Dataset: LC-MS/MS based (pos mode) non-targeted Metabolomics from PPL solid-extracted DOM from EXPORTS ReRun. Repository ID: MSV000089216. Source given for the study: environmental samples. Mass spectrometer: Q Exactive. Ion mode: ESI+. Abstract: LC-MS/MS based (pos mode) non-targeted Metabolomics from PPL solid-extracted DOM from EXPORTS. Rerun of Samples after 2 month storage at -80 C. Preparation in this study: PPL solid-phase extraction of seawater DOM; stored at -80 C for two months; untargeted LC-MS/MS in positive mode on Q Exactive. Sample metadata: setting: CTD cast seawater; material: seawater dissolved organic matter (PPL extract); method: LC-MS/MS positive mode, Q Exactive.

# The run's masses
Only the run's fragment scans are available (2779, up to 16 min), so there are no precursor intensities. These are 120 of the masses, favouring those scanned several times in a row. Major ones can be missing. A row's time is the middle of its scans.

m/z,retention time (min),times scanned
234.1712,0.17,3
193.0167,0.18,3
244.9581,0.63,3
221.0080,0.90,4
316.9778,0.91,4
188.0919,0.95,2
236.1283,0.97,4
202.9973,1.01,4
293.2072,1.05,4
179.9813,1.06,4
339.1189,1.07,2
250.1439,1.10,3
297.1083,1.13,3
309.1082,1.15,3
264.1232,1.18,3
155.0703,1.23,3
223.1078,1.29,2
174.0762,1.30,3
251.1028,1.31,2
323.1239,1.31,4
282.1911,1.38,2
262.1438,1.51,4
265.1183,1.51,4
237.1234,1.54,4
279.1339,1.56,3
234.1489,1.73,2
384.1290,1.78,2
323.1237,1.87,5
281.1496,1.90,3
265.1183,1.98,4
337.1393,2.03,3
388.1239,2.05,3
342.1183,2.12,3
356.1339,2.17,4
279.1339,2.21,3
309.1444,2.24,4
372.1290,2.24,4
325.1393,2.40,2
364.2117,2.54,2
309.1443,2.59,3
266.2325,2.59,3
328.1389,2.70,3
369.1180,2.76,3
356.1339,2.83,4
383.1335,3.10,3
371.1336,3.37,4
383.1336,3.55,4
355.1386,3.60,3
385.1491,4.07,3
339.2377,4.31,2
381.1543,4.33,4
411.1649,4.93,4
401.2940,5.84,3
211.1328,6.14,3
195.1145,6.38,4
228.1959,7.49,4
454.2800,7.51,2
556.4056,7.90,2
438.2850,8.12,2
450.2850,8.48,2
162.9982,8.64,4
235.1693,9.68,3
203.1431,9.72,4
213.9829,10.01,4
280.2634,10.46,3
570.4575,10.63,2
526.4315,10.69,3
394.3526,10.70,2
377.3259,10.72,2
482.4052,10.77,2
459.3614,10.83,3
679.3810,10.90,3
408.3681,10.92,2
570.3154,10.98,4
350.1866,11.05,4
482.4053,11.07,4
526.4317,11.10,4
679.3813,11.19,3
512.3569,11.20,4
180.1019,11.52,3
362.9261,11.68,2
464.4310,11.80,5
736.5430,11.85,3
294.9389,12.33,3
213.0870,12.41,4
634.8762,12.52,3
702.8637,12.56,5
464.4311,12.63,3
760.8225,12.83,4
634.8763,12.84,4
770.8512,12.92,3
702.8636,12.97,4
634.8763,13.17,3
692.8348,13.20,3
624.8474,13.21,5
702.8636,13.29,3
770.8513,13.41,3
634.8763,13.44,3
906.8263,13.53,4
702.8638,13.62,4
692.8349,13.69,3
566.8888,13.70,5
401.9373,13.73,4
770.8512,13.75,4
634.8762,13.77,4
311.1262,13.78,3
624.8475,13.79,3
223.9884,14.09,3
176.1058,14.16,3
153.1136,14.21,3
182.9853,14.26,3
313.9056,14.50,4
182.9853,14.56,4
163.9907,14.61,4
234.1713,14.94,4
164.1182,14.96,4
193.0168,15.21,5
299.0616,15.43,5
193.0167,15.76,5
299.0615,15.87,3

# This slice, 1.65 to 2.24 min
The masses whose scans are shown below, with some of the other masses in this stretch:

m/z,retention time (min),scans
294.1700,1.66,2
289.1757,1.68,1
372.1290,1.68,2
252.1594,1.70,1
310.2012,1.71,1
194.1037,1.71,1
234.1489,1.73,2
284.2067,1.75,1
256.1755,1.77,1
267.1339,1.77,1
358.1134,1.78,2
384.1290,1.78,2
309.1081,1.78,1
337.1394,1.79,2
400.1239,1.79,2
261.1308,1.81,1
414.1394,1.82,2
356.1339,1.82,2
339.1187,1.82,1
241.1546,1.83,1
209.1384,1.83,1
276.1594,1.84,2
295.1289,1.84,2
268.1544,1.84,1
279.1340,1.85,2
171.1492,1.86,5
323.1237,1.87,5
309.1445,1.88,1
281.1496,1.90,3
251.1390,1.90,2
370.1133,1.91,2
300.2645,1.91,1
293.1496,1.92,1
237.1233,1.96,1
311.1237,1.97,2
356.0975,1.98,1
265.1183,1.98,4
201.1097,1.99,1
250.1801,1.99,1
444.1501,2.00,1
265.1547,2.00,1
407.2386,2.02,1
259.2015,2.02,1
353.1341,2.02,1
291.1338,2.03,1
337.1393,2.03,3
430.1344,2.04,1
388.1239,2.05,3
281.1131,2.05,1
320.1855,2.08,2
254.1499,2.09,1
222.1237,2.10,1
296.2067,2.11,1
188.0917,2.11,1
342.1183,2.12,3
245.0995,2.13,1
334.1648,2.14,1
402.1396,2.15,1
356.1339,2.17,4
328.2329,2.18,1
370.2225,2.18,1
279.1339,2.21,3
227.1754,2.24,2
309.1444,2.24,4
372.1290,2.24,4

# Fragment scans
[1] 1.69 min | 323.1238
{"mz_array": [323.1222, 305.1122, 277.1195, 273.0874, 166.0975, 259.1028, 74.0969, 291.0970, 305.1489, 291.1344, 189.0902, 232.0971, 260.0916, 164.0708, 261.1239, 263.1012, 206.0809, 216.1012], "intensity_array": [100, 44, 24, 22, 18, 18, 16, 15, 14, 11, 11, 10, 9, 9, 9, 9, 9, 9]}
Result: Losses from the precursor: CH4O to 291.0970, CH2O2 to 277.1195. Low-mass fragments fit 166.0975 C8H12N3O+, 74.0969 C4H12N+. No formula scored well. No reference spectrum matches.

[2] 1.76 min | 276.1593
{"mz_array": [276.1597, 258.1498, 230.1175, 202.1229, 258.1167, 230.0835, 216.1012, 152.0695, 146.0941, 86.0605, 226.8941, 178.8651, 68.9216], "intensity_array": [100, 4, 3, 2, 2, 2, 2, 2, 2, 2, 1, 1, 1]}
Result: Likely formula C16H21NO3 ([M+H]+, ion C16H22NO3+). Confidence 0.72.
Fragment ions: m/z 86.0605 C4H8NO+ | m/z 202.1229 C13H16NO+ | m/z 230.1175 C14H16NO2+ | m/z 258.1498 C16H20NO2+ | m/z 276.1597 C16H22NO3+ (precursor)

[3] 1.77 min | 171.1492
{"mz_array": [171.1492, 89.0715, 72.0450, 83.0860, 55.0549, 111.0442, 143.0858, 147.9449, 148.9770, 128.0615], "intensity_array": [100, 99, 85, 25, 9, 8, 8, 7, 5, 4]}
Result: Likely formula C9H18N2O ([M+H]+, ion C9H19N2O+). Confidence 0.88.
Structure candidates for C9H18N2O [M+H]+, most likely first: 3-Cyclohexyl-1,1-dimethylurea, CN(C)C(=O)NC1CCCCC1 (14%) | something else (86%)
Fragment ions: m/z 55.0549 C4H7+ | m/z 72.0450 C3H6NO+ | m/z 83.0860 C6H11+ | m/z 89.0715 C3H9N2O+ | m/z 171.1492 C9H19N2O+ (precursor)

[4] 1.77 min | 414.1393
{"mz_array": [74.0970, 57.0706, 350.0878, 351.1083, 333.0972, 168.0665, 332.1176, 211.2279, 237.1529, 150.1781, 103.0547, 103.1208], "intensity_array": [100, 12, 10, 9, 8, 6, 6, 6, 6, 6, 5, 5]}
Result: Low-mass fragments fit 103.0547 C8H7+, 74.0970 C4H12N+. No formula scored well. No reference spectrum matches.

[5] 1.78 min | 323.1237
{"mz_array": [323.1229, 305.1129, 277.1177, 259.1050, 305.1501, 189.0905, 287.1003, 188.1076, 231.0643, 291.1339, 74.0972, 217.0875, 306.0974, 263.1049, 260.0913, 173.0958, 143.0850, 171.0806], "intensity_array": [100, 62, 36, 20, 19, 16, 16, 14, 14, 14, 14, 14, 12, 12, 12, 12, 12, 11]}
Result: Likely formula C15H18N2O6 ([M+H]+, ion C15H19N2O6+). Confidence 0.70.
Fragment ions: m/z 74.0972 C4H12N+ | m/z 143.0850 C11H11+ | m/z 171.0806 C12H11O+ | m/z 173.0958 C12H13O+ | m/z 188.1076 C12H14NO+ | m/z 189.0905 C12H13O2+ | m/z 259.1050 C11H17NO6+• | m/z 260.0913 C14H14NO4+ | m/z 305.1129 C15H17N2O5+ | m/z 306.0974 C15H16NO6+ | m/z 323.1229 C15H19N2O6+ (precursor)

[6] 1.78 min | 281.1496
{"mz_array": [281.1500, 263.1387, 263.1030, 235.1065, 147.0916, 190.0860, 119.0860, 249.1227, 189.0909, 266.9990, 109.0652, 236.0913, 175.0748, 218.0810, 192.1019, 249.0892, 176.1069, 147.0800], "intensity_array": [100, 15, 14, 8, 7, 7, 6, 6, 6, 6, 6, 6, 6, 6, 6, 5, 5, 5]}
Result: Likely formula C14H20N2O4 ([M+H]+, ion C14H21N2O4+). Confidence 0.78.
Fragment ions: m/z 109.0652 C7H9O+ | m/z 119.0860 C9H11+ | m/z 147.0800 C10H11O+ | m/z 147.0916 C9H11N2+ | m/z 175.0748 C11H11O2+ | m/z 176.1069 C11H14NO+ | m/z 189.0909 C12H13O2+ | m/z 190.0860 C11H12NO2+ | m/z 192.1019 C11H14NO2+ | m/z 218.0810 C12H12NO3+ | m/z 236.0913 C12H14NO4+ | m/z 263.1387 C14H19N2O3+ | m/z 281.1500 C14H21N2O4+ (precursor)

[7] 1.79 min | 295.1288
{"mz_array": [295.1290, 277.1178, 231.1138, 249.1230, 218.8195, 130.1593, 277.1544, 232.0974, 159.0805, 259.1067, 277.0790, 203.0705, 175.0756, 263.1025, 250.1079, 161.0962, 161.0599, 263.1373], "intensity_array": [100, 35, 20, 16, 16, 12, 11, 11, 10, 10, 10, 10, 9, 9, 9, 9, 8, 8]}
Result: Likely formula C14H18N2O5 ([M+H]+, ion C14H19N2O5+). Confidence 0.85.
Structure candidates for C14H18N2O5 [M+H]+, most likely first: NC(=O)CCC(NC(Cc1ccccc1)C(=O)O)C(=O)O (11%) | O=C1CC(C2C(=O)NC(=O)C2C2(O)CCCCC2)C(=O)N1 (4%) | something else (85%)
Fragment ions: m/z 159.0805 C11H11O+ | m/z 161.0599 C10H9O2+ | m/z 161.0962 C11H13O+ | m/z 175.0756 C11H11O2+ | m/z 203.0705 C12H11O3+ | m/z 231.1138 C13H15N2O2+ | m/z 232.0974 C13H14NO3+ | m/z 249.1230 C13H17N2O3+ | m/z 250.1079 C13H16NO4+ | m/z 263.1025 C13H15N2O4+ | m/z 295.1290 C14H19N2O5+ (precursor)

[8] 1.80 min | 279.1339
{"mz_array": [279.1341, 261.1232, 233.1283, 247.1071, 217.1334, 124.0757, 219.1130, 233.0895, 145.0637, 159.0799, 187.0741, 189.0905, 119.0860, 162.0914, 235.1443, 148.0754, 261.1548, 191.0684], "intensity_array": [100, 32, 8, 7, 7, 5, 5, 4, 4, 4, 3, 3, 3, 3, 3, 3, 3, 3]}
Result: Ion formula probably C14H19N2O4+. Confidence 0.76.
Fragment ions: m/z 119.0860 C9H11+ | m/z 124.0757 C7H10NO+ | m/z 148.0754 C9H10NO+ | m/z 159.0799 C11H11O+ | m/z 162.0914 C10H12NO+ | m/z 189.0905 C12H13O2+ | m/z 217.1334 C13H17N2O+ | m/z 219.1130 C12H15N2O2+ | m/z 233.1283 C13H17N2O2+ | m/z 235.1443 C13H19N2O2+ | m/z 261.1232 C14H17N2O3+ | m/z 279.1341 C14H19N2O4+ (precursor)

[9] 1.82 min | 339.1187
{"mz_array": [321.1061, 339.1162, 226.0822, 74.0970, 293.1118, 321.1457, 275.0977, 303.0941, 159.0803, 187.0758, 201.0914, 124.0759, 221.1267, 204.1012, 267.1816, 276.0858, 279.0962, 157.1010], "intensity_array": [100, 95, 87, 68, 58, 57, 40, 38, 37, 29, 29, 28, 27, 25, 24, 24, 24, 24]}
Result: Ion formula C15H19N2O7+; adduct and structure open. A better scan would help confirm this.

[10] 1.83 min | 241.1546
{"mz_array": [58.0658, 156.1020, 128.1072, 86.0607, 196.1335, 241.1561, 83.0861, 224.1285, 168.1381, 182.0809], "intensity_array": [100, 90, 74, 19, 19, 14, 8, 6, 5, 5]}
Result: Likely formula C12H20N2O3 ([M+H]+, ion C12H21N2O3+). Confidence 0.77.
Fragment ions: m/z 58.0658 C3H8N+ | m/z 83.0861 C6H11+ | m/z 86.0607 C4H8NO+ | m/z 128.1072 C7H14NO+ | m/z 156.1020 C8H14NO2+ | m/z 168.1381 C10H18NO+ | m/z 182.0809 C9H12NO3+ | m/z 196.1335 C11H18NO2+ | m/z 224.1285 C12H18NO3+ | m/z 241.1561 C12H21N2O3+ (precursor)

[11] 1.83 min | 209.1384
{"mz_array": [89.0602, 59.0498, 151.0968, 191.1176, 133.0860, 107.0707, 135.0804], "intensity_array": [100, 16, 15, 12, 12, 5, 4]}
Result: Likely formula C9H20O5 ([M+H]+, ion C9H21O5+). Confidence 0.98. Class: Organooxygen compounds.
Structure candidates for C9H20O5 [M+H]+, most likely first: 2-[2-[2-(2-hydroxyethoxy)ethoxy]ethoxy]propan-1-ol, CC(CO)OCCOCCOCCO (in silico) (5%) | 1-[2-[2-(2-hydroxyethoxy)ethoxy]ethoxy]propan-1-ol, CCC(O)OCCOCCOCCO (5%) | 3-[2-[2-(2-hydroxyethoxy)ethoxy]ethoxy]propan-1-ol, OCCCOCCOCCOCCO (in silico) (3%) | something else (87%)
Fragment ions: m/z 59.0498 C3H7O+ | m/z 89.0602 C4H9O2+ | m/z 107.0707 C4H11O3+ | m/z 133.0860 C6H13O3+ | m/z 151.0968 C6H15O4+

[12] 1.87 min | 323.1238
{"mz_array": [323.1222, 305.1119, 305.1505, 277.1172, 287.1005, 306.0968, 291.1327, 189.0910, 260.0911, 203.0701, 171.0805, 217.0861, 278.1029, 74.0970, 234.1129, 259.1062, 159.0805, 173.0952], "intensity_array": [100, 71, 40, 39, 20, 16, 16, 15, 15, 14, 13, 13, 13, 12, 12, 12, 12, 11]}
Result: Losses from the precursor: NH3 to 306.0968, CH3NO to 278.1029. Low-mass fragments fit 74.0970 C4H12N+. No formula scored well. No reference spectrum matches.

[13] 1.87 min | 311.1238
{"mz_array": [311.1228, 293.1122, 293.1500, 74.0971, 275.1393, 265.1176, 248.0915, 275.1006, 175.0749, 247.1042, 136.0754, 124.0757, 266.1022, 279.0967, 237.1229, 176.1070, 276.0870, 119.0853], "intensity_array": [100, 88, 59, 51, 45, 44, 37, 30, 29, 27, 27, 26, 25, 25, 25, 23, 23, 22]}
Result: Ion formula C14H19N2O6+; adduct and structure open. Confidence 0.98. Class: Carboxylic acids and derivatives. A better scan would help confirm this.
Fragment ions: m/z 74.0971 C4H12N+ | m/z 119.0853 C9H11+ | m/z 124.0757 C7H10NO+ | m/z 136.0754 C8H10NO+ | m/z 175.0749 C11H11O2+ | m/z 176.1070 C11H14NO+ | m/z 237.1229 C12H17N2O3+ | m/z 248.0915 C13H14NO4+ | m/z 266.1022 C13H16NO5+ | m/z 276.0870 C14H14NO5+ | m/z 311.1228 C14H19N2O6+ (precursor)

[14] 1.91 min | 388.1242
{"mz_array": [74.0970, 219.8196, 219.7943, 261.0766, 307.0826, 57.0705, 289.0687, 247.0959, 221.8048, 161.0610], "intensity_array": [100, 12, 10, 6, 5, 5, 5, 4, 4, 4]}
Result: Ion formula probably C16H22NO10+. This ion alone may not settle the call. Confidence 0.80.
Fragment ions: m/z 57.0705 C4H9+ | m/z 74.0970 C4H12N+ | m/z 161.0610 C10H9O2+ | m/z 261.0766 C14H13O5+ | m/z 307.0826 C15H15O7+

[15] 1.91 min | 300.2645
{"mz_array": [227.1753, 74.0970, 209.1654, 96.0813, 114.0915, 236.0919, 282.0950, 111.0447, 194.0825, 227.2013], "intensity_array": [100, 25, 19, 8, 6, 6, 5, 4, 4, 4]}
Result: Ion formula probably C16H34N3O2+. Confidence 0.67.
Fragment ions: m/z 74.0970 C4H12N+ | m/z 96.0813 C6H10N+ | m/z 111.0447 C6H7O2+ | m/z 114.0915 C6H12NO+ | m/z 227.1753 C12H23N2O2+ | m/z 227.2013 C14H27O2+

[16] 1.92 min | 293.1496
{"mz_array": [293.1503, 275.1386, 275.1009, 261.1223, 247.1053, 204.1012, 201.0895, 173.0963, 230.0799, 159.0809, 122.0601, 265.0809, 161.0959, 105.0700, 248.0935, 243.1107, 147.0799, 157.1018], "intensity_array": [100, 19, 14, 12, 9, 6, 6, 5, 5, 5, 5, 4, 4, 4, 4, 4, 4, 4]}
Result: Likely formula C15H20N2O4 ([M+H]+, ion C15H21N2O4+).

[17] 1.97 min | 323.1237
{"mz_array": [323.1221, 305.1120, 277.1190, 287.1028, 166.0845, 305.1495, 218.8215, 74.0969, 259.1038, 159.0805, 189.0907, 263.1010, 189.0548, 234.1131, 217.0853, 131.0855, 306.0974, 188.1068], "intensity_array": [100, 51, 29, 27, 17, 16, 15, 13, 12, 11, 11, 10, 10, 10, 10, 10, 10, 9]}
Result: Losses from the precursor: NH3 to 306.0974, 2 H2O to 287.1028, CH2O2 to 277.1190. Low-mass fragments fit 131.0855 C10H11+, 74.0969 C4H12N+. No formula scored well. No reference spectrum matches.

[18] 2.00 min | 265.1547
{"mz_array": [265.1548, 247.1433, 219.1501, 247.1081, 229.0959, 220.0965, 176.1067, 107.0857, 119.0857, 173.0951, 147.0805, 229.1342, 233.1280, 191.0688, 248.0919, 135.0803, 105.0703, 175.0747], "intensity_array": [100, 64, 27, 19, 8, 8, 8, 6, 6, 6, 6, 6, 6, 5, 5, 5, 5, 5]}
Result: Ion formula C14H21N2O3+; adduct and structure open.

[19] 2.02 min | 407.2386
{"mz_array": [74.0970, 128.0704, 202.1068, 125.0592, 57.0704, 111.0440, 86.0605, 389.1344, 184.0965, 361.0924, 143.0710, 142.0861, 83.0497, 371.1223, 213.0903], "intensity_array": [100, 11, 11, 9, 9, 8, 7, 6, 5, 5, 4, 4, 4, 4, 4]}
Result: Ion formula probably C18H35N2O8+. This ion alone may not settle the call. Confidence 0.73.
Fragment ions: m/z 57.0704 C4H9+ | m/z 74.0970 C4H12N+ | m/z 83.0497 C5H7O+ | m/z 86.0605 C4H8NO+ | m/z 111.0440 C6H7O2+ | m/z 125.0592 C7H9O2+ | m/z 128.0704 C6H10NO2+ | m/z 142.0861 C7H12NO2+ | m/z 143.0710 C7H11O3+ | m/z 184.0965 C9H14NO3+

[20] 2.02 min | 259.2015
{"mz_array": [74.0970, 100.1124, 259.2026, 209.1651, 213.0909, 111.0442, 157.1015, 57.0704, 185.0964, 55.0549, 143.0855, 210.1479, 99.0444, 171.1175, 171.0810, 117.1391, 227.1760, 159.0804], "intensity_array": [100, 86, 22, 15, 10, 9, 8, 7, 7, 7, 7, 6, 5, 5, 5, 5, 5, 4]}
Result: Tentatively 7-(6-aminohexylamino)-7-oxoheptanoic acid, NCCCCCCNC(=O)CCCCCC(=O)O (C13H26N2O3, [M+H]+). Confidence 0.60. Class: Fatty Acyls.
Structure candidates for C13H26N2O3 [M+H]+, most likely first: 7-(6-aminohexylamino)-7-oxoheptanoic acid, NCCCCCCNC(=O)CCCCCC(=O)O (60%) | methyl 6-(6-aminohexylamino)-6-oxohexanoate, COC(=O)CCCCC(=O)NCCCCCCN (8%) | something else (32%)
Fragment ions: m/z 55.0549 C4H7+ | m/z 57.0704 C4H9+ | m/z 74.0970 C4H12N+ | m/z 99.0444 C5H7O2+ | m/z 100.1124 C6H14N+ | m/z 111.0442 C6H7O2+ | m/z 117.1391 C6H17N2+ | m/z 209.1651 C12H21N2O+ | m/z 227.1760 C12H23N2O2+ | m/z 259.2026 C13H27N2O3+ (precursor)

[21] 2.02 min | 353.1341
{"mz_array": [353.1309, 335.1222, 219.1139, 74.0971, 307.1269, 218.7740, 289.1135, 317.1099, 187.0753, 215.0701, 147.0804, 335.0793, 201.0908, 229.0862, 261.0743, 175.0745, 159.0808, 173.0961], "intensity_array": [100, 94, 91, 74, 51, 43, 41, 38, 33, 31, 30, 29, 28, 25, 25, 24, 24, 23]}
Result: Ion formula probably C16H21N2O7+. A better scan would help confirm this. Confidence 0.71.
Fragment ions: m/z 74.0971 C4H12N+ | m/z 147.0804 C10H11O+ | m/z 159.0808 C11H11O+ | m/z 173.0961 C12H13O+ | m/z 187.0753 C12H11O2+ | m/z 201.0908 C13H13O2+ | m/z 215.0701 C13H11O3+ | m/z 219.1139 C12H15N2O2+ | m/z 229.0862 C14H13O3+ | m/z 353.1309 C16H21N2O7+ (precursor)

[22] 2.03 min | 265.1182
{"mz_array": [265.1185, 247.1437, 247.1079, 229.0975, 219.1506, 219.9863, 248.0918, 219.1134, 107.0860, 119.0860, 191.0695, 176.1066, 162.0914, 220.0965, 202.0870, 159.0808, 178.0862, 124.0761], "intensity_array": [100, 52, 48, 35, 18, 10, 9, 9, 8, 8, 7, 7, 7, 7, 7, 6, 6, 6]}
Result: Ion formula C13H17N2O4+; adduct and structure open. Confidence 0.99.
Fragment ions: m/z 107.0860 C8H11+ | m/z 119.0860 C9H11+ | m/z 124.0761 C7H10NO+ | m/z 159.0808 C11H11O+ | m/z 162.0914 C10H12NO+ | m/z 176.1066 C11H14NO+ | m/z 178.0862 C10H12NO2+ | m/z 202.0870 C12H12NO2+ | m/z 219.1134 C12H15N2O2+ | m/z 220.0965 C12H14NO3+ | m/z 229.0975 C13H13N2O2+ | m/z 247.1079 C13H15N2O3+ | m/z 248.0918 C13H14NO4+ | m/z 265.1185 C13H17N2O4+ (precursor)

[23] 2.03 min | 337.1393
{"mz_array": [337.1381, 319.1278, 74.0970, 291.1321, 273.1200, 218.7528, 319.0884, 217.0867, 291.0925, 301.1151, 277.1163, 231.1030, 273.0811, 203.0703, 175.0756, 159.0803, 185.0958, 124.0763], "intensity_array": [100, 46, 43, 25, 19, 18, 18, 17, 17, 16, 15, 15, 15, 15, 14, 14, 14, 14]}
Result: Likely formula C16H20N2O6 ([M+H]+, ion C16H21N2O6+). A better scan would help confirm this. Confidence 0.75.
Fragment ions: m/z 74.0970 C4H12N+ | m/z 124.0763 C7H10NO+ | m/z 159.0803 C11H11O+ | m/z 175.0756 C11H11O2+ | m/z 185.0958 C13H13O+ | m/z 203.0703 C12H11O3+ | m/z 217.0867 C13H13O3+ | m/z 231.1030 C14H15O3+ | m/z 337.1381 C16H21N2O6+ (precursor)

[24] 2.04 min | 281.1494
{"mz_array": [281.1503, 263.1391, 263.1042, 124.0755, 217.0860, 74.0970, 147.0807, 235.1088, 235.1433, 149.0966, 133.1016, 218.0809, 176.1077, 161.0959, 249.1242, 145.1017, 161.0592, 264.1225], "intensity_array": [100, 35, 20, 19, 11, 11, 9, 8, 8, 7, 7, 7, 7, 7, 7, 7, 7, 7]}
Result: Ion formula probably C14H21N2O4+. Confidence 0.82.
Fragment ions: m/z 74.0970 C4H12N+ | m/z 124.0755 C7H10NO+ | m/z 133.1016 C10H13+ | m/z 145.1017 C11H13+ | m/z 147.0807 C10H11O+ | m/z 149.0966 C10H13O+ | m/z 161.0592 C10H9O2+ | m/z 161.0959 C11H13O+ | m/z 176.1077 C11H14NO+ | m/z 217.0860 C13H13O3+ | m/z 218.0809 C12H12NO3+ | m/z 235.1088 C12H15N2O3+ | m/z 249.1242 C13H17N2O3+ | m/z 263.1391 C14H19N2O3+ | m/z 281.1503 C14H21N2O4+ (precursor)

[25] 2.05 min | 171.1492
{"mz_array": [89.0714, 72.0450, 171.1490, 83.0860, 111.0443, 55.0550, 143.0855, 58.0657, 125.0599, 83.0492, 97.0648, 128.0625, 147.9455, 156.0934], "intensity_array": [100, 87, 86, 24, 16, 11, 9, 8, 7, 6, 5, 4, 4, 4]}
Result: Tentatively 3-Cyclohexyl-1,1-dimethylurea, CN(C)C(=O)NC1CCCCC1 (C9H18N2O, [M+H]+). Confidence 0.51.
Structure candidates for C9H18N2O [M+H]+, most likely first: 3-Cyclohexyl-1,1-dimethylurea, CN(C)C(=O)NC1CCCCC1 (51%) | something else (49%)
Fragment ions: m/z 55.0550 C4H7+ | m/z 58.0657 C3H8N+ | m/z 72.0450 C3H6NO+ | m/z 83.0492 C5H7O+ | m/z 83.0860 C6H11+ | m/z 89.0714 C3H9N2O+ | m/z 97.0648 C6H9O+ | m/z 171.1490 C9H19N2O+ (precursor)

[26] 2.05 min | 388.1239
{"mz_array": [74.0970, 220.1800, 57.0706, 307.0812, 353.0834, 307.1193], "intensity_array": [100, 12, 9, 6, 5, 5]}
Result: Ion formula probably C16H22NO10+. This ion alone may not settle the call. Confidence 0.84.
Fragment ions: m/z 57.0706 C4H9+ | m/z 74.0970 C4H12N+ | m/z 307.0812 C15H15O7+

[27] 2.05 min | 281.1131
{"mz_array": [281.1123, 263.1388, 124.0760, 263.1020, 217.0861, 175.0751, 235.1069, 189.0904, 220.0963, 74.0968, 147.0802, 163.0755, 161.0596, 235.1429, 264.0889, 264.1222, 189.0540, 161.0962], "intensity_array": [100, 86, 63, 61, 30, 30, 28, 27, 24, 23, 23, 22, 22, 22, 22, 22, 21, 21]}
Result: Likely formula C13H16N2O5 ([M+H]+, ion C13H17N2O5+). Confidence 0.75.
Fragment ions: m/z 74.0968 C4H12N+ | m/z 124.0760 C7H10NO+ | m/z 147.0802 C10H11O+ | m/z 161.0596 C10H9O2+ | m/z 161.0962 C11H13O+ | m/z 163.0755 C10H11O2+ | m/z 175.0751 C11H11O2+ | m/z 189.0540 C11H9O3+ | m/z 189.0904 C12H13O2+ | m/z 220.0963 C12H14NO3+ | m/z 281.1123 C13H17N2O5+ (precursor)

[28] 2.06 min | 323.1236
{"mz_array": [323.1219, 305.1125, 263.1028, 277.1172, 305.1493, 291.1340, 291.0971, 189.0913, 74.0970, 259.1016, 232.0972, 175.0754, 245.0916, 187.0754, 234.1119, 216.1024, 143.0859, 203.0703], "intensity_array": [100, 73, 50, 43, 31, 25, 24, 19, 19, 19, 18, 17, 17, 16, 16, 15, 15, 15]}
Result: Losses from the precursor: H2O to 305.1125, CH4O to 291.0971, C2H4O2 to 263.1028. Low-mass fragments fit 143.0859 C11H11+, 74.0970 C4H12N+. No formula scored well. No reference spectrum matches.

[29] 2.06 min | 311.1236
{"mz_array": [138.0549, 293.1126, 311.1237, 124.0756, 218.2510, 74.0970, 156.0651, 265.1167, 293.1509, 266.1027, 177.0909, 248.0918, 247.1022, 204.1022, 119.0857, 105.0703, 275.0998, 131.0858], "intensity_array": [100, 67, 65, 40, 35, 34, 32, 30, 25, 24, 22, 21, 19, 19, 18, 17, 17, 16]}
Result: Ion formula C14H19N2O6+; adduct and structure open. Confidence 0.97.
Fragment ions: m/z 74.0970 C4H12N+ | m/z 105.0703 C8H9+ | m/z 119.0857 C9H11+ | m/z 124.0756 C7H10NO+ | m/z 131.0858 C10H11+ | m/z 138.0549 C7H8NO2+ | m/z 156.0651 C7H10NO3+ | m/z 177.0909 C11H13O2+ | m/z 204.1022 C12H14NO2+ | m/z 248.0918 C13H14NO4+ | m/z 266.1027 C13H16NO5+ | m/z 311.1237 C14H19N2O6+ (precursor)

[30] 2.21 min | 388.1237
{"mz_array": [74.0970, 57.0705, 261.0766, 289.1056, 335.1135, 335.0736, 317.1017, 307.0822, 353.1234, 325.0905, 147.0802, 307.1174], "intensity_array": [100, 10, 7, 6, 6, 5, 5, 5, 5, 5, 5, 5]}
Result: Ion formula probably C16H22NO10+. This ion alone may not settle the call. Confidence 0.82.
Fragment ions: m/z 57.0705 C4H9+ | m/z 74.0970 C4H12N+ | m/z 147.0802 C10H11O+ | m/z 261.0766 C14H13O5+ | m/z 307.0822 C15H15O7+

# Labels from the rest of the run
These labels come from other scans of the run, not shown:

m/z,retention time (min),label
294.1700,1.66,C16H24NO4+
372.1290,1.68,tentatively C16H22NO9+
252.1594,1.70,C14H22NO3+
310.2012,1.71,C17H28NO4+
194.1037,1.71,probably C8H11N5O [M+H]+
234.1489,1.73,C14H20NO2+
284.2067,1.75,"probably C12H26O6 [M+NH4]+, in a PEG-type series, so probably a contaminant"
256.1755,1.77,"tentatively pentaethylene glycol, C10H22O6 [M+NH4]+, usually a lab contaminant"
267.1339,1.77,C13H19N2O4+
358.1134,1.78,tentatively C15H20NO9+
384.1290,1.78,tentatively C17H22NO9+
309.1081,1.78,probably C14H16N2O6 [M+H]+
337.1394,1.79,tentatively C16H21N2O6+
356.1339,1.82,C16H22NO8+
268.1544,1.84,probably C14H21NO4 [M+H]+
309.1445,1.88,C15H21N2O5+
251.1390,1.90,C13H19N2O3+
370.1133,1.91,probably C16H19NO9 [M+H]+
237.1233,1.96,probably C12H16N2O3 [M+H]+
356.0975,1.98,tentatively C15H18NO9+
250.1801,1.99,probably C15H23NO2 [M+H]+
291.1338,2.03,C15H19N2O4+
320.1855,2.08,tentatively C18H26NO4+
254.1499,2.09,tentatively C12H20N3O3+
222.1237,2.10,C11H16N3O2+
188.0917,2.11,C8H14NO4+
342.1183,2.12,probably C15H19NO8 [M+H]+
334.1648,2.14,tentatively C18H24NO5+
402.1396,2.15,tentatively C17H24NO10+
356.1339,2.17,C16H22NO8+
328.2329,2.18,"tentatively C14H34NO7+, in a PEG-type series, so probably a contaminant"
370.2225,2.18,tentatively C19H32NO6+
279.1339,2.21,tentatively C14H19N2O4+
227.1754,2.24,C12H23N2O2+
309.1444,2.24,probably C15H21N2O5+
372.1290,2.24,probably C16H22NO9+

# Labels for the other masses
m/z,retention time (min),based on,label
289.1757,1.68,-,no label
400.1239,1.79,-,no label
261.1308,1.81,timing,"probably [M+Na]+ of the molecule that gives 256.1755 (tentatively pentaethylene glycol), usually a lab contaminant"
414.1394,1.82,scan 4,no label
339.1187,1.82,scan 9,probably C15H19N2O7+
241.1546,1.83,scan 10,probably C12H20N2O3 [M+H]+
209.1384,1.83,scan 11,probably C9H20O5 [M+H]+
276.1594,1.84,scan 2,probably C16H21NO3 [M+H]+
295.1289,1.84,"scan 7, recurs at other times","probably C14H18N2O5 [M+H]+ (perhaps background, or a peak's tail)"
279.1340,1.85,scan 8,tentatively C14H19N2O4+
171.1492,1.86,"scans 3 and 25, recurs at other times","tentatively 3-Cyclohexyl-1,1-dimethylurea, C9H18N2O [M+H]+ (perhaps background, or a peak's tail)"
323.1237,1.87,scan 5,probably C15H18N2O6 [M+H]+
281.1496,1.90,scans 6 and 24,probably C14H20N2O4 [M+H]+
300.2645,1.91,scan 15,tentatively C16H34N3O2+
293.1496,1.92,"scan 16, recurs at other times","probably C15H20N2O4 [M+H]+ (perhaps background, or a peak's tail)"
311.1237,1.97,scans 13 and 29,probably C14H19N2O6+
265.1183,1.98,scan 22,C13H17N2O4+
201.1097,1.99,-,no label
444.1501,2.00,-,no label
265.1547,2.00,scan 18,probably C14H21N2O3+
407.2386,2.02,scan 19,tentatively C18H35N2O8+
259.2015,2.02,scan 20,"tentatively 7-(6-aminohexylamino)-7-oxoheptanoic acid, C13H26N2O3 [M+H]+, usually a lab contaminant"
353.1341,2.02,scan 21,tentatively C16H21N2O7+
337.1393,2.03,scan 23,probably C16H20N2O6 [M+H]+
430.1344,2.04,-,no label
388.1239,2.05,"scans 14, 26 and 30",tentatively C16H22NO10+
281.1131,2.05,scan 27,probably C13H16N2O5 [M+H]+
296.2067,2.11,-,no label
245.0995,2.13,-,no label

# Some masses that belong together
- At 1.77 min, 2 masses probably come from one molecule, tentatively pentaethylene glycol (C10H22O6), usually a lab contaminant: 256.1755 [M+NH4]+ and 261.1308 [M+Na]+.